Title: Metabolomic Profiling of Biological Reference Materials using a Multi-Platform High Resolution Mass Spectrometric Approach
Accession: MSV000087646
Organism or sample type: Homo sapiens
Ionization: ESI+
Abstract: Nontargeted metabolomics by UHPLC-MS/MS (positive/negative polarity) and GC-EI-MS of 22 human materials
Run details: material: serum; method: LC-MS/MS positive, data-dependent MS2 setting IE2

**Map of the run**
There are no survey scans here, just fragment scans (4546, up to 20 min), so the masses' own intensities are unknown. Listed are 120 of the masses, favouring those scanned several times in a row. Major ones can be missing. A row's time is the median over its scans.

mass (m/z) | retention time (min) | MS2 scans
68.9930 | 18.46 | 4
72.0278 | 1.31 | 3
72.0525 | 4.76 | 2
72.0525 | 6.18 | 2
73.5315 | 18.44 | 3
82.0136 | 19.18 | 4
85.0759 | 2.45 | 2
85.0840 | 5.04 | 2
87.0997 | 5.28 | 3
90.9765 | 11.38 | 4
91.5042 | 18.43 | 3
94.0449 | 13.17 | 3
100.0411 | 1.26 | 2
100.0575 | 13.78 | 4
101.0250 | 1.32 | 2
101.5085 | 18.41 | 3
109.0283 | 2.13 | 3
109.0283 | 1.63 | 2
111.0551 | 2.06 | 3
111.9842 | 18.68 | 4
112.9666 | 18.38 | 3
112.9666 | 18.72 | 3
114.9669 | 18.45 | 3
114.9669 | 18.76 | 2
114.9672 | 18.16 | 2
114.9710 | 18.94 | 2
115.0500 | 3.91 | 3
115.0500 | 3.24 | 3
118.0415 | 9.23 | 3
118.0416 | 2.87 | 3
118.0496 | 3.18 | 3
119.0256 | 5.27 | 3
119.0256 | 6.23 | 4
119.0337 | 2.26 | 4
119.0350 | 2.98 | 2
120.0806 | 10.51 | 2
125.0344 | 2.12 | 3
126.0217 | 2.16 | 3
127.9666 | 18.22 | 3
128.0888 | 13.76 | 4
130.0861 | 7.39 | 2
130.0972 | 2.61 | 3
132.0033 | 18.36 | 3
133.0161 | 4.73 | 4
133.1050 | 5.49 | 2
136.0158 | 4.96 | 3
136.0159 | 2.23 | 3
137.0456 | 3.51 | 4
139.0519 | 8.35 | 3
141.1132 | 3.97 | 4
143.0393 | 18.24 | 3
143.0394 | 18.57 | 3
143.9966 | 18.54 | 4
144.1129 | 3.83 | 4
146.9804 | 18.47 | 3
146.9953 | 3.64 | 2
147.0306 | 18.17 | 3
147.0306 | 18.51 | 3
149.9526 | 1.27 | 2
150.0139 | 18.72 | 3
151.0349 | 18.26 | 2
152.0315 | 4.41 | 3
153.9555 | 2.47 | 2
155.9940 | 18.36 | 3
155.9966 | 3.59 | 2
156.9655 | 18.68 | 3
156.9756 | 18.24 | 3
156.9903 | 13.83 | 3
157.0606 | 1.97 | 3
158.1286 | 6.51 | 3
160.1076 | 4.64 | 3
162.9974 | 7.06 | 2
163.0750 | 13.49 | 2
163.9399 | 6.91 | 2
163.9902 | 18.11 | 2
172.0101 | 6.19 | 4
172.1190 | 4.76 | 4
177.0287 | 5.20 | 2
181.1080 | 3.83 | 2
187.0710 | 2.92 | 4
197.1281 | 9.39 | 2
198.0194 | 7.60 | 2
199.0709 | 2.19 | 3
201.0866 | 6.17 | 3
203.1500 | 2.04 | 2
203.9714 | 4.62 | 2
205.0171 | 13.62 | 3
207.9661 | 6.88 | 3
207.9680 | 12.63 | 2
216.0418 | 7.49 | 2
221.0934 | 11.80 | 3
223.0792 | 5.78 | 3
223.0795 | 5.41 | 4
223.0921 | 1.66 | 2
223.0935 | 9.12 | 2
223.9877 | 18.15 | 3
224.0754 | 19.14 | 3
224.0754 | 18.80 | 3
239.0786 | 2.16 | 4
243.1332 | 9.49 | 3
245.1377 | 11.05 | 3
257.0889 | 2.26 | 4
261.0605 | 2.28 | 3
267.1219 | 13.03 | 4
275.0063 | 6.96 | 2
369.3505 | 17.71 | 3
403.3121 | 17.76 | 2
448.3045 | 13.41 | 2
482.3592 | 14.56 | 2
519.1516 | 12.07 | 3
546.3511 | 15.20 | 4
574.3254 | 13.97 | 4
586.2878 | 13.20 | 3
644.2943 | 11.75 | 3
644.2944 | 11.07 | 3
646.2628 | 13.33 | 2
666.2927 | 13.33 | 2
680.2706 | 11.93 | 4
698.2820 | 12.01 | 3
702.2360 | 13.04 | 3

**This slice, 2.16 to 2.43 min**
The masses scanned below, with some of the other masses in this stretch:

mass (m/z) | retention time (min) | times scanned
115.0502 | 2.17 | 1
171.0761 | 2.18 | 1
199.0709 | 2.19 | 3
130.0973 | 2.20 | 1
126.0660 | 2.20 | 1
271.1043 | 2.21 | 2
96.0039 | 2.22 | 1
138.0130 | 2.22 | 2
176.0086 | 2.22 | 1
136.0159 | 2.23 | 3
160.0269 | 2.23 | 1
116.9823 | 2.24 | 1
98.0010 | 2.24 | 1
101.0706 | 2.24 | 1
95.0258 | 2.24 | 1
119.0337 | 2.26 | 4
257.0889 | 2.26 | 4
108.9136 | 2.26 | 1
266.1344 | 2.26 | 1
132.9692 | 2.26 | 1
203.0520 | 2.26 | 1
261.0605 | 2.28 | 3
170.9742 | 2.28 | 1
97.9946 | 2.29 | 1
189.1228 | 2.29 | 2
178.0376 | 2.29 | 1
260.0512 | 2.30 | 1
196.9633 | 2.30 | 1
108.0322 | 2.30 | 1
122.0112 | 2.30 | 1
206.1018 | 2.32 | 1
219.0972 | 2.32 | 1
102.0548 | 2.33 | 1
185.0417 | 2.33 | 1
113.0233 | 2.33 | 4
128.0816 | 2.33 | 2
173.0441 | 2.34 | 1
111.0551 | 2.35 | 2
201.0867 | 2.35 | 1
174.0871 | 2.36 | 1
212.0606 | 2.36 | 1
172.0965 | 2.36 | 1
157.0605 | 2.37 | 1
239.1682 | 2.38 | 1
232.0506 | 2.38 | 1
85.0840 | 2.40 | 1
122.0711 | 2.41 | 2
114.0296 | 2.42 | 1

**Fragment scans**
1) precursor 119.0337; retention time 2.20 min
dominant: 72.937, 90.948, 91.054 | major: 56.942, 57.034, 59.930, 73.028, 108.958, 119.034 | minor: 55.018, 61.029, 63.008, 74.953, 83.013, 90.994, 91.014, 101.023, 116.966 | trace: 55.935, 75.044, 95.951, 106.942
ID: Ion C4H7O4+, likely [M+H]+ of C4H6O4; structure open. Some main peaks are unassigned, so the spectrum may be mixed.

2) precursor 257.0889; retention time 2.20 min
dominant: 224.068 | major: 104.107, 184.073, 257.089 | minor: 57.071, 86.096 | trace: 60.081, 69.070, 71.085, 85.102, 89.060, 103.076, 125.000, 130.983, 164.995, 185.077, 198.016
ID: Ranked ion formulas (unconfirmed): C7H18N2O6P+ 0.72. If right, neutral C7H17N2O6P, [M+H]+. Assuming C7H18N2O6P+: assigned product ions: 184.073 C5H15NO4P+, 104.107 C5H14NO+, 86.096 C5H12N+, 57.071 C4H9+. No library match.

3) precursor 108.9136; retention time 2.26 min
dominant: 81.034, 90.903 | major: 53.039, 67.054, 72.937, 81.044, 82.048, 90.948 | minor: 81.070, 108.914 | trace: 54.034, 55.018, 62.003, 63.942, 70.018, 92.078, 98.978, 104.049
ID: Probably not a sample metabolite as such: iron adduct ion, FeH2OCl+.

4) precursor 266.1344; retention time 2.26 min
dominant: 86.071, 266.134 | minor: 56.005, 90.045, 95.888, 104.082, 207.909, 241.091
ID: Losses from the precursor: C6H10O5 to 104.082, C6H12O6 to 86.071. By mass alone: 104.082 C3H10N3O+, 86.071 C3H8N3+. Ranked ion formulas (unconfirmed): C9H20N3O6+ 0.09. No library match.

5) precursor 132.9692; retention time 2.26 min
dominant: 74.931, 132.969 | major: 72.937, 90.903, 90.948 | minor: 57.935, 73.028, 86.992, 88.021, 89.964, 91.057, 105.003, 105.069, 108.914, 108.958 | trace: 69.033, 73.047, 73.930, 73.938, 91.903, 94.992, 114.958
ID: Reads as inorganic or metal-containing ion.

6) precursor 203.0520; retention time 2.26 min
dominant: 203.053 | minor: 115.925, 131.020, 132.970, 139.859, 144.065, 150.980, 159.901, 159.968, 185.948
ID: Tentative composition C6H12NaO6+. This scan alone may not settle the call.

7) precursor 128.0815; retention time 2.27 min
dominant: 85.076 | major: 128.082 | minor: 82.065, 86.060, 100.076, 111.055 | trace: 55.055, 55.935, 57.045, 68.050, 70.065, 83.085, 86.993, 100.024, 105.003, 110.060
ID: The ion is C5H10N3O+.
Peak assignments: 85.076 C4H9N2+ (loss of HNCO) | 86.060 C4H8NO+ (loss of CH2N2) | 111.055 C5H7N2O+ (loss of NH3) | 128.082 C5H10N3O+ precursor

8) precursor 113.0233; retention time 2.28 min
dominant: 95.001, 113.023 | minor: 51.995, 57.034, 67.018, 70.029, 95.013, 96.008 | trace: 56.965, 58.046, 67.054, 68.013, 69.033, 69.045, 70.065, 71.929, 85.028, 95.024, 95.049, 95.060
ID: Tentative composition C5H5O3+.

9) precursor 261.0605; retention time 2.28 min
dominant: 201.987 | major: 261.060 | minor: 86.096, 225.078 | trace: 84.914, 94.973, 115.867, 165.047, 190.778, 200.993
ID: Losses from the precursor: C3H9N to 201.987. No formula scored well. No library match.

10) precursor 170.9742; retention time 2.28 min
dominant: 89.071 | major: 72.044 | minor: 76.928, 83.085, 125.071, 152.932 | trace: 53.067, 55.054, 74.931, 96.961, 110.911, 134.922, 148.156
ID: No formula scored well. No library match.

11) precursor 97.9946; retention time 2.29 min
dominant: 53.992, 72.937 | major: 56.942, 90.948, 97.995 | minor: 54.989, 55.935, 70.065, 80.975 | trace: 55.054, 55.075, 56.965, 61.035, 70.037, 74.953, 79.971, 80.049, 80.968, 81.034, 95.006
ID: Losses from the precursor: HNCO to 54.989. No formula scored well. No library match.

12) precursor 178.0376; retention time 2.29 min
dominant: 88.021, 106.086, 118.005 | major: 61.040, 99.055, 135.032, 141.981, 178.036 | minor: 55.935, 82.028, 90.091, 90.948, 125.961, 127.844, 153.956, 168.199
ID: Tentative composition C5H9ClN3O2+. Another ion of the same compound would help confirm this.

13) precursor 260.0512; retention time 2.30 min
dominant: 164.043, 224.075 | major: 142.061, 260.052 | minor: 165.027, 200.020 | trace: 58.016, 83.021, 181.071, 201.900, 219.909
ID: Losses from the precursor: HCl to 224.075. By mass alone: 142.061 C5H8N3O2+. No formula scored well. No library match.

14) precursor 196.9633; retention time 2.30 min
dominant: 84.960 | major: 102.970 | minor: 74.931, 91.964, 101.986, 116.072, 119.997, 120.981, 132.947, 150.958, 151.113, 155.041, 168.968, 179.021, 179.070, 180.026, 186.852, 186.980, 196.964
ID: Reads as inorganic or metal-containing ion.

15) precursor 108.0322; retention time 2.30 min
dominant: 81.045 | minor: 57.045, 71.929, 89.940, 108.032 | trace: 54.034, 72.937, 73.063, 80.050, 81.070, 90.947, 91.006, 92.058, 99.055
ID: By mass alone: 57.045 C2H5N2+. No formula scored well. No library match.

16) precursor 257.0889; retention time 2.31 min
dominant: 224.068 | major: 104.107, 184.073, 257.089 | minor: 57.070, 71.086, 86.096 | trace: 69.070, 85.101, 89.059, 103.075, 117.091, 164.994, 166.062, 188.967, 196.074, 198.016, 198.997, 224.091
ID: By mass alone: 104.107 C5H14NO+, 86.096 C5H12N+, 71.086 C5H11+, 57.070 C4H9+. Ranked ion formulas (unconfirmed): C7H18N2O6P+ 0.13; C12H14N2NaO3+ 0.13. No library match.

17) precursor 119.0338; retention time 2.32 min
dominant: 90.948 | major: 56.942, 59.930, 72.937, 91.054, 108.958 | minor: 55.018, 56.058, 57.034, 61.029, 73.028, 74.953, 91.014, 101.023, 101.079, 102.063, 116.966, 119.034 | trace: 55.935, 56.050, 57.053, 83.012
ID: Ion C4H7O4+, likely [M+H]+ of C4H6O4; structure open. Some main peaks are unassigned, so the spectrum may be mixed.

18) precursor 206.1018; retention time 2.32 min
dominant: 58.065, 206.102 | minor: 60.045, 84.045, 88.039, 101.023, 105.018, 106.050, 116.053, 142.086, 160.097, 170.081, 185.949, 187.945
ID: Ion C8H16NO5+, likely [M+H]+ of C8H15NO5; structure open.
Peak assignments: 58.065 C3H8N+ | 60.045 C2H6NO+ | 84.045 C4H6NO+ | 88.039 C3H6NO2+ | 101.023 C4H5O3+ | 105.018 C3H5O4+ | 106.050 C3H8NO3+ | 142.086 C7H12NO2+ (loss of CH2O2 + H2O) | 160.097 C7H14NO3+ (loss of CH2O2) | 170.081 C8H12NO3+ (loss of 2 H2O) | 206.102 C8H16NO5+ precursor
Ranked candidates for C8H15NO5 [M+H]+: CC(CO)NC(CCC(=O)O)C(=O)O (19%) | something else (81%)

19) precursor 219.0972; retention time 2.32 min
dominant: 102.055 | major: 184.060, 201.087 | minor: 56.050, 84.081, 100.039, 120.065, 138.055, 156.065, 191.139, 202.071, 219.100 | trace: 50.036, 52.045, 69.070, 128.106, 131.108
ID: Ion C8H15N2O5+, likely [M+H]+ of C8H14N2O5; structure open. Class: Carboxylic acids and derivatives.
Peak assignments: 56.050 C3H6N+ | 69.070 C5H9+ | 84.081 C5H10N+ | 100.039 C4H6NO2+ | 102.055 C4H8NO2+ | 120.065 C4H10NO3+ (loss of C4H5NO2) | 128.106 C7H14NO+ (loss of CHNO4) | 138.055 C7H8NO2+ | 156.065 C7H10NO3+ (loss of CH5NO2) | 184.060 C8H10NO4+ (loss of H2O + NH3) | 201.087 C8H13N2O4+ (loss of H2O) | 202.071 C8H12NO5+ (loss of NH3) | 219.100 C8H15N2O5+ precursor

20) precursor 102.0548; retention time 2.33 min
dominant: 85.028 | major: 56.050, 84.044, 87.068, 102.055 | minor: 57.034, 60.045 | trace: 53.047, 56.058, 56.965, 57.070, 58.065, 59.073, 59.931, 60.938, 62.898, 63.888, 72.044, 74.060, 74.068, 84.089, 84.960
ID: Ion C4H8NO2+, likely [M+H]+ of C4H7NO2; structure open.
Peak assignments: 56.050 C3H6N+ (loss of CH2O2) | 57.034 C3H5O+ (loss of CH3NO) | 60.045 C2H6NO+ (loss of C2H2O) | 84.044 C4H6NO+ (loss of H2O) | 85.028 C4H5O2+ (loss of NH3) | 102.055 C4H8NO2+ precursor
Ranked candidates for C4H7NO2 [M+H]+: Acetoacetamide, CC(=O)CC(N)=O (17%) | something else (83%)

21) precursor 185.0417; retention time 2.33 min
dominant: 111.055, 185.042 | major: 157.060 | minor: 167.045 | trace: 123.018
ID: Tentative composition C6H10NaO5+. This scan alone may not settle the call.

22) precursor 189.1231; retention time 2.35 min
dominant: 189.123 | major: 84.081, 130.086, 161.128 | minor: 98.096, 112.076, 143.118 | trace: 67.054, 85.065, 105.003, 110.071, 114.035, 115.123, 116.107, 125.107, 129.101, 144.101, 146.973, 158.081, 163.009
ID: Level 3: related to the [M+H]+ ion of N2-Formyl Lysine, NCCCCC(N=CO)C(=O)O, with +CH2 (+14.0157 Da). Ion C8H17N2O3+, neutral C8H16N2O3. Probably one more CH2 (methylated form or homolog); the site is not known. The formula is firmer than the structure.
Peak assignments: 67.054 C5H7+ | 84.081 C5H10N+ | 85.065 C5H9O+ | 98.096 C6H12N+ (loss of C2H5NO3) | 112.076 C6H10NO+ (loss of C2H7NO2) | 115.123 C6H15N2+ (loss of C2H2O3) | 116.107 C6H14NO+ (loss of C2H3NO2) | 129.101 C6H13N2O+ (loss of C2H4O2) | 130.086 C6H12NO2+ (loss of C2H5NO) | 143.118 C7H15N2O+ (loss of CH2O2) | 144.101 C7H14NO2+ (loss of CH3NO) | 158.081 C7H12NO3+ (loss of CH5N) | 161.128 C7H17N2O2+ (loss of CO) | 189.123 C8H17N2O3+ precursor

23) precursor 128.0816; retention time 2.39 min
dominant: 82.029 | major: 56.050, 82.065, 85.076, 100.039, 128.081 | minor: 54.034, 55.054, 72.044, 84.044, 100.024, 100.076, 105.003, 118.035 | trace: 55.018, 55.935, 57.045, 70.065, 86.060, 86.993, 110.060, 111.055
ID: The ion is C5H10N3O+.
Peak assignments: 54.034 C3H4N+ (loss of C2H6N2O) | 55.054 C4H7+ (loss of CH3N3O) | 56.050 C3H6N+ (loss of C2H4N2O) | 72.044 C3H6NO+ (loss of C2H4N2) | 82.029 C4H4NO+ (loss of CH6N2) | 84.044 C4H6NO+ (loss of CH4N2) | 85.076 C4H9N2+ (loss of HNCO) | 128.081 C5H10N3O+ precursor

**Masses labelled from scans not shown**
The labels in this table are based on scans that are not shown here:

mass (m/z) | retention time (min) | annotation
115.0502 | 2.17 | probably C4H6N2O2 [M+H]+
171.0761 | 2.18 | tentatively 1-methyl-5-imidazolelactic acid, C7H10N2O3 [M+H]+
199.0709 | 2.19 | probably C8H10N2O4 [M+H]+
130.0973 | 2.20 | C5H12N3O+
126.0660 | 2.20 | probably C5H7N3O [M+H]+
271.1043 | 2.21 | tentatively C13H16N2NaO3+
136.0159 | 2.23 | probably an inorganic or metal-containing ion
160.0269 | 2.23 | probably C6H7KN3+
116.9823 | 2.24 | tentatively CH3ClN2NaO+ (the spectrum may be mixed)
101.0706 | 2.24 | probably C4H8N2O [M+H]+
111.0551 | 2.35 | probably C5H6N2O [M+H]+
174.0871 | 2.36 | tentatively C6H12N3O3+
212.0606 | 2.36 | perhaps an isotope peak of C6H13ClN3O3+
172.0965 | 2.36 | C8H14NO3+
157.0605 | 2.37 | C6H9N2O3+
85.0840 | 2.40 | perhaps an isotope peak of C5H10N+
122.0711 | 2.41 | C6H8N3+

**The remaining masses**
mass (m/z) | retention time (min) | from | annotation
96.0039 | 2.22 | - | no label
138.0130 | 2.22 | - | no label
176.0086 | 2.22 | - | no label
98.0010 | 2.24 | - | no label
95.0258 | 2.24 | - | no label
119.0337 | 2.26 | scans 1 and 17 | probably C4H6O4 [M+H]+ (the spectrum may be mixed)
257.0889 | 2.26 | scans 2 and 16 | no label
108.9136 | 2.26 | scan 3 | probably an iron adduct ion
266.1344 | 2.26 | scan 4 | no label
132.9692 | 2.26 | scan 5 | probably an inorganic or metal-containing ion
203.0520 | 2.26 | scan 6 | tentatively C6H12NaO6+
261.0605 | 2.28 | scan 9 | no label
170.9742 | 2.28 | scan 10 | no label
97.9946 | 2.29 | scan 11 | no label
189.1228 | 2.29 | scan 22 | probably C8H16N2O3 [M+H]+
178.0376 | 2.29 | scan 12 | tentatively C5H9ClN3O2+
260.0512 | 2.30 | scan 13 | no label
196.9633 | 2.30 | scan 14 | probably an inorganic or metal-containing ion
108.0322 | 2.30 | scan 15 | no label
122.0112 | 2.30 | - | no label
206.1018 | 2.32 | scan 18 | probably C8H15NO5 [M+H]+
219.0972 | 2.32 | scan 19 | probably C8H14N2O5 [M+H]+
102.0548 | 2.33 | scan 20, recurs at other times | probably C4H7NO2 [M+H]+ (perhaps background, or a peak's tail)
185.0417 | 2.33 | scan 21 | tentatively C6H10NaO5+
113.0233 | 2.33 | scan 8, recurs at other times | tentatively C5H5O3+ (perhaps background, or a peak's tail)
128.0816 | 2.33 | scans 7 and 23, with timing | probably [M+NH4]+ of the molecule that gives 111.0551 (C5H6N2O)
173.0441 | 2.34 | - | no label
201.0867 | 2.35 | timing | probably [M+H-H2O]+ of the molecule that gives 219.0972 (C8H14N2O5)
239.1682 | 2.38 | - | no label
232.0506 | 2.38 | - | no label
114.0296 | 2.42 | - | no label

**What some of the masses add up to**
- At 2.32 min, 2 masses probably come from one molecule, C8H14N2O5: 219.0972 [M+H]+ and 201.0867 [M+H-H2O]+.
- At 2.35 min, 2 masses probably come from one molecule, C5H6N2O: 111.0551 [M+H]+ and 128.0816 [M+NH4]+.